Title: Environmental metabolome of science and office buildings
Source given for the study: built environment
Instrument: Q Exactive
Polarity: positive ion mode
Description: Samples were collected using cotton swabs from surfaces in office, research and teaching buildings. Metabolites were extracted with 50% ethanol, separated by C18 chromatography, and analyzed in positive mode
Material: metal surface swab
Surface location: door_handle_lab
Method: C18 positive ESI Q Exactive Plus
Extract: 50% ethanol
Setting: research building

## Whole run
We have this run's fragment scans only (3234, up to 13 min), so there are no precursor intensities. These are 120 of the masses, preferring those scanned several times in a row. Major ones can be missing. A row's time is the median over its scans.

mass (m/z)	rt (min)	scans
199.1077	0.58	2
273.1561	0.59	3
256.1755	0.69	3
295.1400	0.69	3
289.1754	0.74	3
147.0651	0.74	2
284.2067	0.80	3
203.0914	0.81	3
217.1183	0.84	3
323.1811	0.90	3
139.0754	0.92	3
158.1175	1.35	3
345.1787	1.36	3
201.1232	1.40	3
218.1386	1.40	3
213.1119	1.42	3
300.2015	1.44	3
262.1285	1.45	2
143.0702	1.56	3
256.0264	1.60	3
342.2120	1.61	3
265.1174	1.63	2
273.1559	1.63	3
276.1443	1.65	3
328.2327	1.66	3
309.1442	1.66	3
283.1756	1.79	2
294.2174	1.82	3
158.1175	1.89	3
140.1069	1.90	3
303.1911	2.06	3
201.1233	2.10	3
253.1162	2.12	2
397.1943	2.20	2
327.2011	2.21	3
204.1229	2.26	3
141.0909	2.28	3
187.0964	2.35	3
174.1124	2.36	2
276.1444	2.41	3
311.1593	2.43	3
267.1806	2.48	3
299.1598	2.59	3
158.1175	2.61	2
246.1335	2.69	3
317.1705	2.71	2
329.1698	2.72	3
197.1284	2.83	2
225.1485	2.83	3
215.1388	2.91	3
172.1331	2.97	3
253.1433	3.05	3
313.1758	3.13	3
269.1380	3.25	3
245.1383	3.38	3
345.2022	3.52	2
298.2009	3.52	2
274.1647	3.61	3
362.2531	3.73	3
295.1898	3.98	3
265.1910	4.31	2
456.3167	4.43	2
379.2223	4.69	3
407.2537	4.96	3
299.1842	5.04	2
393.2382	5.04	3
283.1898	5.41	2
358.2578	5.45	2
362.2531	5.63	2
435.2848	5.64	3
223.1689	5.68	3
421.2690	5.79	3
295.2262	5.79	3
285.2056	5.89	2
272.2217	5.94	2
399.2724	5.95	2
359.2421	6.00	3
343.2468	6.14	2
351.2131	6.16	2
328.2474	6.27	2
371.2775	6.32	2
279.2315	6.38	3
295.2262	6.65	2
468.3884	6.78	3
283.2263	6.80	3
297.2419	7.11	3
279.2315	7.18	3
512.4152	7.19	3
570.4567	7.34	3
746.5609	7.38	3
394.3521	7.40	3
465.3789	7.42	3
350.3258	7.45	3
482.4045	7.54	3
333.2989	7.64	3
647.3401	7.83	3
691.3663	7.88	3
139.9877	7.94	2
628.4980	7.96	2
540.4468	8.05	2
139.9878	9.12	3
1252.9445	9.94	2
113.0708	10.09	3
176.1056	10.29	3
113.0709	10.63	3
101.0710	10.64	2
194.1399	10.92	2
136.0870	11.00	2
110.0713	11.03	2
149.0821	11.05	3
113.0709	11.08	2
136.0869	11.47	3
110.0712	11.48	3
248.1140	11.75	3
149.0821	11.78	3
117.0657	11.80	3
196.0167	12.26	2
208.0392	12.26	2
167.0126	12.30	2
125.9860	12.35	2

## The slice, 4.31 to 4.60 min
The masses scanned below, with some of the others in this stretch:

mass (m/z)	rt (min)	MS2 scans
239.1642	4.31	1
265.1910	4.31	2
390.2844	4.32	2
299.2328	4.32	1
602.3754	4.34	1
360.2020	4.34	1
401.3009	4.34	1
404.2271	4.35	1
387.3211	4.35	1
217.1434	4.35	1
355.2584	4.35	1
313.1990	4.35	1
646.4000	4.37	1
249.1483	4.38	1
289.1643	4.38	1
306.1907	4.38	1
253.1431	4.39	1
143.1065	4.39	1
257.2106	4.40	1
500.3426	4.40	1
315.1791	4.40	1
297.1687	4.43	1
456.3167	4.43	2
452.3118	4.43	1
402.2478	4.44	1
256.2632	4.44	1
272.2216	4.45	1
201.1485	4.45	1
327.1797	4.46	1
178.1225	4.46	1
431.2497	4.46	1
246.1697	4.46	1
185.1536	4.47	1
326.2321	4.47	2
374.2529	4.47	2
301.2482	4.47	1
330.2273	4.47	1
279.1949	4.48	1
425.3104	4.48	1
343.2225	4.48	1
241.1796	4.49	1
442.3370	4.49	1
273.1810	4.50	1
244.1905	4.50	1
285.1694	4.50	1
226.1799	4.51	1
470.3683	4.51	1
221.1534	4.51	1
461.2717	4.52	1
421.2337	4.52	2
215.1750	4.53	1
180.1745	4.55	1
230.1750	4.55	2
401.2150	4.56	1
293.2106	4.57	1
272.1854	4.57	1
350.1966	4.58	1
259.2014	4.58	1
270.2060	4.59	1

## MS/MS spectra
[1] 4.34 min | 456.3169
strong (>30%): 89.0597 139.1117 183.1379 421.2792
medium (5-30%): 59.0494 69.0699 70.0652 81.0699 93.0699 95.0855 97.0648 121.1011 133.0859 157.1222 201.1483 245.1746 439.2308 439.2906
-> Ion C21H46NO9+, likely [M+NH4]+ of C21H42O9; structure open. Estimated probability 0.96.
Peak formulas, by exact mass: m/z 439.2906 C21H43O9+ (NH3 lost); m/z 421.2792 C21H41O8+ (H2O + NH3 lost); m/z 245.1746 C13H25O4+; m/z 201.1483 C11H21O3+; m/z 183.1379 C11H19O2+; m/z 157.1222 C9H17O2+; m/z 139.1117 C9H15O+; m/z 133.0859 C6H13O3+; m/z 121.1011 C9H13+; m/z 97.0648 C6H9O+; m/z 95.0855 C7H11+; m/z 93.0699 C7H9+; m/z 89.0597 C4H9O2+; m/z 81.0699 C6H9+; m/z 69.0699 C5H9+; m/z 59.0494 C3H7O+
Chance of each structure for C21H42O9 [M+NH4]+: O=C(CCCCCCCCO)OCCOCCOCCOCCOCCOCCO (in silico): 7%; O=C(O)CCCCCCCCOCCOCCOCCOCCOCCOCCO (in silico): 3%; other: 90%

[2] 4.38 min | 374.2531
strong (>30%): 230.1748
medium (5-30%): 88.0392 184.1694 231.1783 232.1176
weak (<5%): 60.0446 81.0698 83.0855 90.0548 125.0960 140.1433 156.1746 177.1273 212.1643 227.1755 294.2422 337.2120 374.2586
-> Tentative composition C19H36NO6+. Estimated probability 0.59.
Peak formulas, by exact mass: m/z 232.1176 C10H18NO5+ (C9H18O lost); m/z 230.1748 C12H24NO3+ (C7H12O3 lost); m/z 184.1694 C11H22NO+ (C8H14O5 lost); m/z 88.0392 C3H6NO2+

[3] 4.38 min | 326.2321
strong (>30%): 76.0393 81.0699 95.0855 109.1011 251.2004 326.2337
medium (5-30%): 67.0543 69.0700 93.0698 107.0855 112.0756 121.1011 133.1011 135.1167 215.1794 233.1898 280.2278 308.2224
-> A weak lead: FA 16:2;O amide of glycine, C18H31NO4, [M+H]+. Estimated probability 0.69.
Peak formulas, by exact mass: m/z 326.2337 precursor; m/z 308.2224 C18H30NO3+ (H2O lost); m/z 280.2278 C17H30NO2+ (CH2O2 lost); m/z 251.2004 C16H27O2+ (C2H5NO2 lost); m/z 233.1898 C16H25O+ (C2H7NO3 lost); m/z 215.1794 C16H23+; m/z 135.1167 C10H15+ (C8H17NO4 lost); m/z 133.1011 C10H13+ (C8H19NO4 lost); m/z 121.1011 C9H13+; m/z 112.0756 C6H10NO+; m/z 109.1011 C8H13+; m/z 107.0855 C8H11+; m/z 95.0855 C7H11+; m/z 93.0698 C7H9+; m/z 81.0699 C6H9+; m/z 76.0393 C2H6NO2+; m/z 69.0700 C5H9+; m/z 67.0543 C5H7+

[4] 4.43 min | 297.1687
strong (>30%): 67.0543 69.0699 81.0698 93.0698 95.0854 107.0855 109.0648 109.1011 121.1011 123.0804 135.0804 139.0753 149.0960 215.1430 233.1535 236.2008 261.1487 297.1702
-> Tentative composition C16H25O5+. A better scan would help confirm this. Estimated probability 0.77.
Peak formulas, by exact mass: m/z 297.1702 precursor; m/z 261.1487 C16H21O3+ (2 H2O lost); m/z 233.1535 C15H21O2+ (CH2O2 + H2O lost); m/z 215.1430 C15H19O+; m/z 149.0960 C10H13O+ (C6H12O4 lost); m/z 139.0753 C8H11O2+ (C8H14O3 lost); m/z 135.0804 C9H11O+ (C7H14O4 lost); m/z 123.0804 C8H11O+ (C8H14O4 lost); m/z 121.1011 C9H13+ (C7H12O5 lost); m/z 109.1011 C8H13+ (C8H12O5 lost); m/z 109.0648 C7H9O+ (C9H16O4 lost); m/z 107.0855 C8H11+ (C8H14O5 lost); m/z 95.0854 C7H11+; m/z 93.0698 C7H9+; m/z 81.0698 C6H9+; m/z 69.0699 C5H9+; m/z 67.0543 C5H7+

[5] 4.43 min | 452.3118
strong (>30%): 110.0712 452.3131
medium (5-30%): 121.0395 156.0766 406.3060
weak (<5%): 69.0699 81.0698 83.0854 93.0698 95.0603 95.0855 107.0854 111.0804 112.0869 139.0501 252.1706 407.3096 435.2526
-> Ion C24H42N3O5+, likely [M+H]+ of C24H41N3O5; structure open. Estimated probability 0.80.
Peak formulas, by exact mass: m/z 452.3131 precursor; m/z 406.3060 C23H40N3O3+ (CH2O2 lost); m/z 252.1706 C13H22N3O2+; m/z 156.0766 C6H10N3O2+; m/z 139.0501 C6H7N2O2+; m/z 121.0395 C6H5N2O+; m/z 112.0869 C5H10N3+; m/z 111.0804 C7H11O+; m/z 110.0712 C5H8N3+; m/z 107.0854 C8H11+; m/z 95.0855 C7H11+; m/z 95.0603 C5H7N2+; m/z 93.0698 C7H9+; m/z 83.0854 C6H11+; m/z 81.0698 C6H9+; m/z 69.0699 C5H9+
Chance of each structure for C24H41N3O5 [M+H]+: O=C(CCCCCCCC1OC1CCCCCCCCO)NC(Cc1cnc[nH]1)C(=O)O (in silico): 8%; O=C(O)CCCCCCCCCCCCCCCCC(=O)NC(Cc1cnc[nH]1)C(=O)O (in silico): 8%; other: 84%

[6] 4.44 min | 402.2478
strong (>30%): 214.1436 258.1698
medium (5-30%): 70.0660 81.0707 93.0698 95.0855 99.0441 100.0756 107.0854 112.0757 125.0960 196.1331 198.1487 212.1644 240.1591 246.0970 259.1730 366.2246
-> Tentative composition C20H36NO7+. Estimated probability 0.79.
Peak formulas, by exact mass: m/z 258.1698 C13H24NO4+ (C7H12O3 lost); m/z 246.0970 C10H16NO6+ (C10H20O lost); m/z 240.1591 C13H22NO3+ (C7H14O4 lost); m/z 214.1436 C11H20NO3+ (C9H16O4 lost); m/z 212.1644 C12H22NO2+ (C8H14O5 lost); m/z 198.1487 C11H20NO2+; m/z 196.1331 C11H18NO2+; m/z 125.0960 C8H13O+; m/z 112.0757 C6H10NO+; m/z 107.0854 C8H11+; m/z 100.0756 C5H10NO+; m/z 99.0441 C5H7O2+; m/z 95.0855 C7H11+; m/z 93.0698 C7H9+; m/z 81.0707 C6H9+; m/z 70.0660 C4H8N+

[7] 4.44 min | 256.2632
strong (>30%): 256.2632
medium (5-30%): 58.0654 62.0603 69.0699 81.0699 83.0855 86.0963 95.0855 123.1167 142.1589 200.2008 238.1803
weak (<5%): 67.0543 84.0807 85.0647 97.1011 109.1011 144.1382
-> Ion C16H34NO+, likely [M+H]+ of C16H33NO; structure open. Estimated probability 0.79.
Peak formulas, by exact mass: m/z 256.2632 precursor; m/z 200.2008 C12H26NO+ (C4H8 lost); m/z 144.1382 C8H18NO+ (C8H16 lost); m/z 142.1589 C9H20N+ (C7H14O lost); m/z 123.1167 C9H15+; m/z 109.1011 C8H13+; m/z 97.1011 C7H13+ (C9H21NO lost); m/z 95.0855 C7H11+; m/z 86.0963 C5H12N+ (C11H22O lost); m/z 85.0647 C5H9O+ (C11H25N lost); m/z 84.0807 C5H10N+ (C11H24O lost); m/z 83.0855 C6H11+ (C10H23NO lost); m/z 81.0699 C6H9+; m/z 69.0699 C5H9+ (C11H25NO lost); m/z 67.0543 C5H7+; m/z 62.0603 C2H8NO+ (C14H26 lost); m/z 58.0654 C3H8N+ (C13H26O lost)

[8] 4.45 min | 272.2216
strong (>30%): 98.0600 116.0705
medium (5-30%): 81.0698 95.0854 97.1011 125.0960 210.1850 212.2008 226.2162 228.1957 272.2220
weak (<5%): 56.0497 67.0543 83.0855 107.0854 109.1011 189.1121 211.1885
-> Composition C15H30NO3+; not identified further. Estimated probability 0.98.
Peak formulas, by exact mass: m/z 272.2220 precursor; m/z 228.1957 C13H26NO2+ (C2H4O lost); m/z 226.2162 C14H28NO+ (CH2O2 lost); m/z 212.2008 C13H26NO+ (C2H4O2 lost); m/z 210.1850 C13H24NO+ (C2H6O2 lost); m/z 125.0960 C8H13O+ (C7H17NO2 lost); m/z 116.0705 C5H10NO2+ (C10H20O lost); m/z 109.1011 C8H13+ (C7H17NO3 lost); m/z 107.0854 C8H11+; m/z 98.0600 C5H8NO+ (C10H22O2 lost); m/z 97.1011 C7H13+ (C8H17NO3 lost); m/z 95.0854 C7H11+ (C8H19NO3 lost); m/z 83.0855 C6H11+ (C9H19NO3 lost); m/z 81.0698 C6H9+ (C9H21NO3 lost); m/z 67.0543 C5H7+

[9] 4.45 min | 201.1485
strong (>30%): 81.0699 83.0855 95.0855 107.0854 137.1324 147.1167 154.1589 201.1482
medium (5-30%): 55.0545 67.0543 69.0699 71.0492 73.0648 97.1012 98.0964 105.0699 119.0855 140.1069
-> Neutral losses: 3 H2O to 147.1167, CH2O2 + H2O to 137.1324. Fragments with one fitting formula: 140.1069 C8H14NO+, 137.1324 C10H17+, 97.1012 C7H13+, 95.0855 C7H11+, 83.0855 C6H11+, 81.0699 C6H9+, 73.0648 C4H9O+, 71.0492 C4H7O+, 69.0699 C5H9+, 67.0543 C5H7+, 55.0545 C4H7+. Formula: undetermined. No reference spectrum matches.

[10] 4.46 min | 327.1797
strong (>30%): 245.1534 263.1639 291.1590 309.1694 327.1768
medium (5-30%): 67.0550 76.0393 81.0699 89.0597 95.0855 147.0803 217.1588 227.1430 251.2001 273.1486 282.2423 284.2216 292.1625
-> Composition C17H27O6+; not identified further. Estimated probability 1.00.
Peak formulas, by exact mass: m/z 327.1768 precursor; m/z 309.1694 C17H25O5+ (H2O lost); m/z 291.1590 C17H23O4+ (2 H2O lost); m/z 273.1486 C17H21O3+ (3 H2O lost); m/z 263.1639 C16H23O3+ (CH2O2 + H2O lost); m/z 245.1534 C16H21O2+; m/z 227.1430 C16H19O+; m/z 217.1588 C15H21O+ (C2H6O5 lost); m/z 147.0803 C10H11O+ (C7H16O5 lost); m/z 95.0855 C7H11+; m/z 89.0597 C4H9O2+; m/z 81.0699 C6H9+; m/z 67.0550 C5H7+

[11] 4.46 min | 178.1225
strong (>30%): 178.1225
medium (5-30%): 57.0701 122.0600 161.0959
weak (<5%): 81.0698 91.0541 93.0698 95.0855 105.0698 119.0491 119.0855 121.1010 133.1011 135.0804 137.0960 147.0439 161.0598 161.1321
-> Ion C11H16NO+, likely [M+H]+ of C11H15NO; structure open. Estimated probability 0.97.
Peak formulas, by exact mass: m/z 178.1225 precursor; m/z 161.0959 C11H13O+ (NH3 lost); m/z 137.0960 C9H13O+ (C2H3N lost); m/z 135.0804 C9H11O+ (C2H5N lost); m/z 133.1011 C10H13+ (CH3NO lost); m/z 122.0600 C7H8NO+ (C4H8 lost); m/z 121.1010 C9H13+ (C2H3NO lost); m/z 119.0855 C9H11+ (C2H5NO lost); m/z 119.0491 C8H7O+ (C3H9N lost); m/z 105.0698 C8H9+ (C3H7NO lost); m/z 95.0855 C7H11+ (C4H5NO lost); m/z 93.0698 C7H9+ (C4H7NO lost); m/z 91.0541 C7H7+ (C4H9NO lost); m/z 81.0698 C6H9+ (C5H7NO lost); m/z 57.0701 C4H9+ (C7H7NO lost)
Chance of each structure for C11H15NO [M+H]+: 4-tert-butylbenzamide, CC(C)(C)c1ccc(C(N)=O)cc1: 19%; 4-tert-butyl-2-methanimidoylphenol, CC(C)(C)c1ccc(O)c(C=N)c1: 10%; other: 71%

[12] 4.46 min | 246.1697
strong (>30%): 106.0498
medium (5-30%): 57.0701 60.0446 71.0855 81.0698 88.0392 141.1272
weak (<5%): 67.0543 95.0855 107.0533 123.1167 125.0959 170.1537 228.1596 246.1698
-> Composition C12H24NO4+; not identified further. Estimated probability 1.00.
Peak formulas, by exact mass: m/z 246.1698 precursor; m/z 141.1272 C9H17O+ (C3H7NO3 lost); m/z 106.0498 C3H8NO3+ (C9H16O lost); m/z 88.0392 C3H6NO2+ (C9H18O2 lost); m/z 81.0698 C6H9+ (C6H15NO4 lost); m/z 71.0855 C5H11+ (C7H13NO4 lost); m/z 60.0446 C2H6NO+ (C10H18O3 lost); m/z 57.0701 C4H9+ (C8H15NO4 lost)

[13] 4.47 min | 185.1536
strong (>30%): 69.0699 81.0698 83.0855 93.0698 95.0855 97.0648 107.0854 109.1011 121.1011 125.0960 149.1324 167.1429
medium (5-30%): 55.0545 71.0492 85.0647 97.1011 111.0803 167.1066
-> Tentatively delta-Undecalactone, CCCCCCC1CCCC(=O)O1 or a related isomer (C11H20O2, [M+H]+). Estimated probability 0.50.
Peak formulas, by exact mass: m/z 167.1429 C11H19O+ (H2O lost); m/z 149.1324 C11H17+ (2 H2O lost); m/z 125.0960 C8H13O+ (C3H8O lost); m/z 121.1011 C9H13+; m/z 111.0803 C7H11O+ (C4H10O lost); m/z 109.1011 C8H13+ (C3H8O2 lost); m/z 107.0854 C8H11+; m/z 97.1011 C7H13+ (C4H8O2 lost); m/z 97.0648 C6H9O+ (C5H12O lost); m/z 95.0855 C7H11+ (C4H10O2 lost); m/z 93.0698 C7H9+; m/z 85.0647 C5H9O+ (C6H12O lost); m/z 83.0855 C6H11+ (C5H10O2 lost); m/z 81.0698 C6H9+ (C5H12O2 lost); m/z 71.0492 C4H7O+ (C7H14O lost); m/z 69.0699 C5H9+ (C6H12O2 lost); m/z 55.0545 C4H7+ (C7H14O2 lost)

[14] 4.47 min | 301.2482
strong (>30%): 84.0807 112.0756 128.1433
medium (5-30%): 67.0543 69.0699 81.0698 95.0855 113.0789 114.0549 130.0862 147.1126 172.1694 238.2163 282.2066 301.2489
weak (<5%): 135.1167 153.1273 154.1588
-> Tentatively Lys-C10:0, CCCCCCCCCC(=O)NC(CCCCN)C(=O)O or a related isomer (C16H32N2O3, [M+H]+). Estimated probability 0.55.
Peak formulas, by exact mass: m/z 301.2489 precursor; m/z 238.2163 C15H28NO+ (CH5NO2 lost); m/z 172.1694 C10H22NO+ (C6H11NO2 lost); m/z 154.1588 C10H20N+ (C6H13NO3 lost); m/z 153.1273 C10H17O+ (C6H16N2O2 lost); m/z 147.1126 C6H15N2O2+ (C10H18O lost); m/z 135.1167 C10H15+; m/z 130.0862 C6H12NO2+ (C10H21NO lost); m/z 128.1433 C8H18N+ (C8H15NO3 lost); m/z 114.0549 C5H8NO2+ (C11H25NO lost); m/z 112.0756 C6H10NO+ (C10H23NO2 lost); m/z 95.0855 C7H11+; m/z 84.0807 C5H10N+; m/z 81.0698 C6H9+; m/z 69.0699 C5H9+; m/z 67.0543 C5H7+

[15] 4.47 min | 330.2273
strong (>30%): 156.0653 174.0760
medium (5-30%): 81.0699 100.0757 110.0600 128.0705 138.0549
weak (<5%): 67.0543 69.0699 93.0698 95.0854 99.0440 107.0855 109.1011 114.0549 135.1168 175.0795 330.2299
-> Tentative composition C17H32NO5+. The call may need more than this one scan. Estimated probability 0.58.
Peak formulas, by exact mass: m/z 330.2299 precursor; m/z 174.0760 C7H12NO4+ (C10H20O lost); m/z 156.0653 C7H10NO3+ (C10H22O2 lost); m/z 95.0854 C7H11+; m/z 81.0699 C6H9+

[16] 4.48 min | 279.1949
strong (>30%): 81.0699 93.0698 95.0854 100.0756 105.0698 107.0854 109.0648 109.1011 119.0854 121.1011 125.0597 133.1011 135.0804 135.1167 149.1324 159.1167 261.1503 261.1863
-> Composition C17H27O3+; not identified further. Estimated probability 1.00.
Peak formulas, by exact mass: m/z 159.1167 C12H15+ (C5H12O3 lost); m/z 149.1324 C11H17+ (C6H10O3 lost); m/z 135.1167 C10H15+ (C7H12O3 lost); m/z 135.0804 C9H11O+ (C8H16O2 lost); m/z 133.1011 C10H13+ (C7H14O3 lost); m/z 125.0597 C7H9O2+ (C10H18O lost); m/z 121.1011 C9H13+ (C8H14O3 lost); m/z 119.0854 C9H11+ (C8H16O3 lost); m/z 109.1011 C8H13+ (C9H14O3 lost); m/z 109.0648 C7H9O+ (C10H18O2 lost); m/z 107.0854 C8H11+ (C9H16O3 lost); m/z 105.0698 C8H9+ (C9H18O3 lost); m/z 95.0854 C7H11+ (C10H16O3 lost); m/z 93.0698 C7H9+ (C10H18O3 lost); m/z 81.0699 C6H9+ (C11H18O3 lost)

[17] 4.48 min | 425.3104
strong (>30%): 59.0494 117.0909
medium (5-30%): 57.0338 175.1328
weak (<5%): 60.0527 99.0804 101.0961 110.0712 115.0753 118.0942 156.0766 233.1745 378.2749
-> Neutral formula C21H44O8 ([M+H]+); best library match PPG (7), SMILES CC(O)COC(C)COC(C)COC(C)COC(C)COC(C)COC(C)CO.
Peak formulas, by exact mass: m/z 233.1745 C12H25O4+ (C9H20O4 lost); m/z 175.1328 C9H19O3+; m/z 117.0909 C6H13O2+; m/z 115.0753 C6H11O2+; m/z 99.0804 C6H11O+; m/z 59.0494 C3H7O+; m/z 57.0338 C3H5O+

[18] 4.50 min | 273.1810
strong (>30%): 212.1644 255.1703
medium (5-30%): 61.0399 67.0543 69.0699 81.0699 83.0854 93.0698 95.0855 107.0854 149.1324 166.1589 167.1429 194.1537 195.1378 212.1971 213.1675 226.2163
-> Tentative composition C13H25N2O4+. Estimated probability 0.61.
Peak formulas, by exact mass: m/z 255.1703 C13H23N2O3+ (H2O lost); m/z 212.1644 C12H22NO2+ (CH3NO2 lost); m/z 195.1378 C12H19O2+ (CH6N2O2 lost); m/z 194.1537 C12H20NO+ (CH5NO3 lost); m/z 167.1429 C11H19O+ (C2H6N2O3 lost); m/z 166.1589 C11H20N+ (C2H5NO4 lost); m/z 149.1324 C11H17+ (C2H8N2O4 lost); m/z 107.0854 C8H11+ (C5H14N2O4 lost); m/z 95.0855 C7H11+ (C6H14N2O4 lost); m/z 93.0698 C7H9+ (C6H16N2O4 lost); m/z 83.0854 C6H11+ (C7H14N2O4 lost); m/z 81.0699 C6H9+ (C7H16N2O4 lost); m/z 69.0699 C5H9+; m/z 67.0543 C5H7+
Chance of each structure for C13H24N2O4 [M+H]+: CC(C)C(C)C(=O)CC(CCCNC(N)=O)C(=O)O: 20%; other: 80%

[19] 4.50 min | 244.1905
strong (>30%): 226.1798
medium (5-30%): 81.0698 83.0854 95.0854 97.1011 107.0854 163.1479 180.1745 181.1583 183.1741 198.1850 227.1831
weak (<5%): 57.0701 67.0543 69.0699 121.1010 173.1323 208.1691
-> Composition C13H26NO3+; not identified further. Estimated probability 1.00. Likely class: Fatty Acyls.
Peak formulas, by exact mass: m/z 226.1798 C13H24NO2+ (H2O lost); m/z 208.1691 C13H22NO+ (2 H2O lost); m/z 198.1850 C12H24NO+ (CH2O2 lost); m/z 183.1741 C12H23O+ (CH3NO2 lost); m/z 181.1583 C12H21O+ (CH5NO2 lost); m/z 180.1745 C12H22N+ (CH2O2 + H2O lost); m/z 173.1323 C13H17+; m/z 163.1479 C12H19+; m/z 121.1010 C9H13+; m/z 107.0854 C8H11+; m/z 97.1011 C7H13+ (C6H13NO3 lost); m/z 95.0854 C7H11+ (C6H15NO3 lost); m/z 83.0854 C6H11+ (C7H15NO3 lost); m/z 81.0698 C6H9+ (C7H17NO3 lost); m/z 57.0701 C4H9+ (C9H17NO3 lost)

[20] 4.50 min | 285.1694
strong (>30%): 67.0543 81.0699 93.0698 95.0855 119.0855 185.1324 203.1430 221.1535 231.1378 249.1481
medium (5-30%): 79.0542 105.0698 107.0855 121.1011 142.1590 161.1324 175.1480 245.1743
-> Ion C15H25O5+, likely [M+H]+ of C15H24O5; structure open. Estimated probability 0.85.
Peak formulas, by exact mass: m/z 249.1481 C15H21O3+ (2 H2O lost); m/z 231.1378 C15H19O2+ (3 H2O lost); m/z 221.1535 C14H21O2+ (CH2O2 + H2O lost); m/z 203.1430 C14H19O+; m/z 185.1324 C14H17+; m/z 175.1480 C13H19+ (C2H6O5 lost); m/z 161.1324 C12H17+ (C3H8O5 lost); m/z 121.1011 C9H13+ (C6H12O5 lost); m/z 119.0855 C9H11+ (C6H14O5 lost); m/z 107.0855 C8H11+ (C7H14O5 lost); m/z 105.0698 C8H9+ (C7H16O5 lost); m/z 95.0855 C7H11+ (C8H14O5 lost); m/z 93.0698 C7H9+ (C8H16O5 lost); m/z 81.0699 C6H9+; m/z 79.0542 C6H7+; m/z 67.0543 C5H7+

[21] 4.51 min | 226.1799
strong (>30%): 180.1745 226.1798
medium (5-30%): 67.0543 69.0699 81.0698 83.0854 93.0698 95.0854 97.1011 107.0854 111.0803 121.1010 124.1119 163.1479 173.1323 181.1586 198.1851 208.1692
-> Composition C13H24NO2+; not identified further. Estimated probability 1.00.
Peak formulas, by exact mass: m/z 226.1798 precursor; m/z 208.1692 C13H22NO+ (H2O lost); m/z 198.1851 C12H24NO+ (CO lost); m/z 181.1586 C12H21O+ (CH3NO lost); m/z 180.1745 C12H22N+ (CH2O2 lost); m/z 173.1323 C13H17+ (2 H2O + NH3 lost); m/z 163.1479 C12H19+ (CH5NO2 lost); m/z 124.1119 C8H14N+ (C5H10O2 lost); m/z 121.1010 C9H13+ (C4H11NO2 lost); m/z 111.0803 C7H11O+ (C6H13NO lost); m/z 107.0854 C8H11+ (C5H13NO2 lost); m/z 97.1011 C7H13+ (C6H11NO2 lost); m/z 95.0854 C7H11+ (C6H13NO2 lost); m/z 93.0698 C7H9+ (C6H15NO2 lost); m/z 83.0854 C6H11+ (C7H13NO2 lost); m/z 81.0698 C6H9+ (C7H15NO2 lost); m/z 69.0699 C5H9+ (C8H15NO2 lost); m/z 67.0543 C5H7+ (C8H17NO2 lost)

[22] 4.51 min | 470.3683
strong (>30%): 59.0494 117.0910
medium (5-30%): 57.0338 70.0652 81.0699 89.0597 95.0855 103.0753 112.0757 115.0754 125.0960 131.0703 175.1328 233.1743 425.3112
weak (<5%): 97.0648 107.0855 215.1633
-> Tentative composition C23H52NO8+. Estimated probability 0.51.
Peak formulas, by exact mass: m/z 425.3112 C21H45O8+ (C2H7N lost); m/z 233.1743 C12H25O4+; m/z 215.1633 C12H23O3+; m/z 175.1328 C9H19O3+; m/z 131.0703 C6H11O3+; m/z 125.0960 C8H13O+; m/z 117.0910 C6H13O2+; m/z 115.0754 C6H11O2+; m/z 107.0855 C8H11+; m/z 103.0753 C5H11O2+; m/z 97.0648 C6H9O+; m/z 95.0855 C7H11+; m/z 89.0597 C4H9O2+; m/z 81.0699 C6H9+; m/z 59.0494 C3H7O+; m/z 57.0338 C3H5O+

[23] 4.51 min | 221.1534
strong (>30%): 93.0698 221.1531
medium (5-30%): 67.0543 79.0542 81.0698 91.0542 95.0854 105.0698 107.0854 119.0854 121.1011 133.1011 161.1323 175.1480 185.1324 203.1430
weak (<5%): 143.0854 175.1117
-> Composition C14H21O2+; not identified further. Estimated probability 1.00.
Peak formulas, by exact mass: m/z 221.1531 precursor; m/z 203.1430 C14H19O+ (H2O lost); m/z 185.1324 C14H17+ (2 H2O lost); m/z 175.1480 C13H19+ (CH2O2 lost); m/z 175.1117 C12H15O+ (C2H6O lost); m/z 161.1323 C12H17+ (C2H4O2 lost); m/z 143.0854 C11H11+; m/z 133.1011 C10H13+ (C4H8O2 lost); m/z 121.1011 C9H13+ (C5H8O2 lost); m/z 119.0854 C9H11+ (C5H10O2 lost); m/z 107.0854 C8H11+ (C6H10O2 lost); m/z 105.0698 C8H9+ (C6H12O2 lost); m/z 95.0854 C7H11+ (C7H10O2 lost); m/z 93.0698 C7H9+ (C7H12O2 lost); m/z 91.0542 C7H7+ (C7H14O2 lost); m/z 81.0698 C6H9+ (C8H12O2 lost); m/z 79.0542 C6H7+ (C8H14O2 lost); m/z 67.0543 C5H7+ (C9H14O2 lost)

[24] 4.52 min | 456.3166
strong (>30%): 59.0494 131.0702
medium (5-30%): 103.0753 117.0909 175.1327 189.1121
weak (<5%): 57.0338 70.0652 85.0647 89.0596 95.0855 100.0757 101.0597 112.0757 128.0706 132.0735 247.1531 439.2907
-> Ion C21H46NO9+, likely [M+NH4]+ of C21H42O9; structure open. Estimated probability 0.97.
Peak formulas, by exact mass: m/z 189.1121 C9H17O4+; m/z 175.1327 C9H19O3+; m/z 131.0702 C6H11O3+; m/z 117.0909 C6H13O2+; m/z 103.0753 C5H11O2+; m/z 59.0494 C3H7O+
Chance of each structure for C21H42O9 [M+NH4]+: CC(O)COC(C)COC(C)COC(C)COC(C)COC(C)COC(C)C(=O)O (in silico): 15%; CC(O)COC(C)COC(C)COC(C)COC(C)COC(C)COCCC(=O)O: 5%; other: 80%

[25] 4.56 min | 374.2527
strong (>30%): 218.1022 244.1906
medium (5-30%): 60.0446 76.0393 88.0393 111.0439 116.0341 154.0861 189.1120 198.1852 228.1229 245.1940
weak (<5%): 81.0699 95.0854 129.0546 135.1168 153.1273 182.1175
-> Tentative composition C19H36NO6+. Estimated probability 0.86.
Peak formulas, by exact mass: m/z 244.1906 C13H26NO3+ (C6H10O3 lost); m/z 228.1229 C11H18NO4+ (C8H18O2 lost); m/z 218.1022 C9H16NO5+ (C10H20O lost); m/z 198.1852 C12H24NO+ (C7H12O5 lost); m/z 189.1120 C9H17O4+ (C10H19NO2 lost); m/z 182.1175 C10H16NO2+ (C9H20O4 lost); m/z 154.0861 C8H12NO2+; m/z 153.1273 C10H17O+; m/z 135.1168 C10H15+; m/z 129.0546 C6H9O3+; m/z 116.0341 C4H6NO3+; m/z 111.0439 C6H7O2+; m/z 95.0854 C7H11+; m/z 88.0393 C3H6NO2+; m/z 81.0699 C6H9+; m/z 76.0393 C2H6NO2+; m/z 60.0446 C2H6NO+

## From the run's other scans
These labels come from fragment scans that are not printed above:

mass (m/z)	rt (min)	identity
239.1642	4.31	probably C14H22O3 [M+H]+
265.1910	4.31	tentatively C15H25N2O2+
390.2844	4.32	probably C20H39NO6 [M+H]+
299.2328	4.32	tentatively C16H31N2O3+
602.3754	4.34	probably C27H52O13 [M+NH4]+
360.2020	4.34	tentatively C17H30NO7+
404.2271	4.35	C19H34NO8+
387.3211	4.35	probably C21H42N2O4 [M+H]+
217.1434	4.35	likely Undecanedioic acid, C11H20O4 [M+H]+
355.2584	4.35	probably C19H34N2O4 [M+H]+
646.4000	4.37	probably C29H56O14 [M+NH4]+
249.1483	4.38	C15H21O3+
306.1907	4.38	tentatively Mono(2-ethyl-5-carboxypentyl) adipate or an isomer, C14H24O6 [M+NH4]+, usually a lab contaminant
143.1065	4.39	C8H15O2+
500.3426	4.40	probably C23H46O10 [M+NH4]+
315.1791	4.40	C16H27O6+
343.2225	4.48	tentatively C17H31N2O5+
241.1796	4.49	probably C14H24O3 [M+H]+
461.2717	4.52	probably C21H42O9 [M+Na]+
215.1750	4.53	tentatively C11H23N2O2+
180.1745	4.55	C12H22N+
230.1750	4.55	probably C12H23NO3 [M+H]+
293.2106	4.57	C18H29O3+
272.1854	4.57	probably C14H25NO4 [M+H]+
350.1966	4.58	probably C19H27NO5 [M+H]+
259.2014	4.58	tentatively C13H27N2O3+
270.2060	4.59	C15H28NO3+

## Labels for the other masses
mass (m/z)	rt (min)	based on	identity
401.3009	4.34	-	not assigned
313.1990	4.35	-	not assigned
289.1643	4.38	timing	probably [M+H]+ of the molecule that gives 306.1907 (tentatively Mono(2-ethyl-5-carboxypentyl) adipate or an isomer), usually a lab contaminant
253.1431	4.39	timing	probably [M+H-2H2O]+ of the molecule that gives 306.1907 (tentatively Mono(2-ethyl-5-carboxypentyl) adipate or an isomer), usually a lab contaminant
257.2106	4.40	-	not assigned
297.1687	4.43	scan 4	tentatively C16H25O5+
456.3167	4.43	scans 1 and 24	probably C21H42O9 [M+NH4]+
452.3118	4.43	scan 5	probably C24H41N3O5 [M+H]+
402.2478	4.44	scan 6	tentatively C20H36NO7+
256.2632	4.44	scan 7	probably C16H33NO [M+H]+
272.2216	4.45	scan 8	C15H30NO3+
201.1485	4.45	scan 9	not assigned
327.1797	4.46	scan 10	C17H27O6+
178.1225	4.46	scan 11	probably C11H15NO [M+H]+
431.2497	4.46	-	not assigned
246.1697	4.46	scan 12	C12H24NO4+
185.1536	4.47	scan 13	tentatively delta-Undecalactone or an isomer, C11H20O2 [M+H]+
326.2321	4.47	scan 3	tentatively FA 16:2;O amide of glycine, C18H31NO4 [M+H]+
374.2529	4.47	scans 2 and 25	tentatively C19H36NO6+
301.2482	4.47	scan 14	tentatively Lys-C10:0 or an isomer, C16H32N2O3 [M+H]+
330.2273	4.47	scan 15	tentatively C17H32NO5+
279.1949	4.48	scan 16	C17H27O3+
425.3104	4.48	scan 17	putatively PPG (7), C21H44O8 [M+H]+, usually a lab contaminant
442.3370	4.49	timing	probably [M+NH4]+ of the molecule that gives 425.3104 (putatively PPG (7)), usually a lab contaminant
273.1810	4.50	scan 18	tentatively C13H25N2O4+
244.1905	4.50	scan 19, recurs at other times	C13H26NO3+ (perhaps background, or a peak's tail)
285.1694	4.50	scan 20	probably C15H24O5 [M+H]+
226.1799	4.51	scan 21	C13H24NO2+
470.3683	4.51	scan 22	tentatively C23H52NO8+
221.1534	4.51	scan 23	C14H21O2+
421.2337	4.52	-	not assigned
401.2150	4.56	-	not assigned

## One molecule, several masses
- At 4.38 min, 3 masses probably come from one molecule, tentatively Mono(2-ethyl-5-carboxypentyl) adipate or an isomer (C14H24O6), usually a lab contaminant: 306.1907 [M+NH4]+, 289.1643 [M+H]+ and 253.1431 [M+H-2H2O]+.
- At 4.48 min, 2 masses probably come from one molecule, putatively PPG (7) (C21H44O8), usually a lab contaminant: 425.3104 [M+H]+ and 442.3370 [M+NH4]+.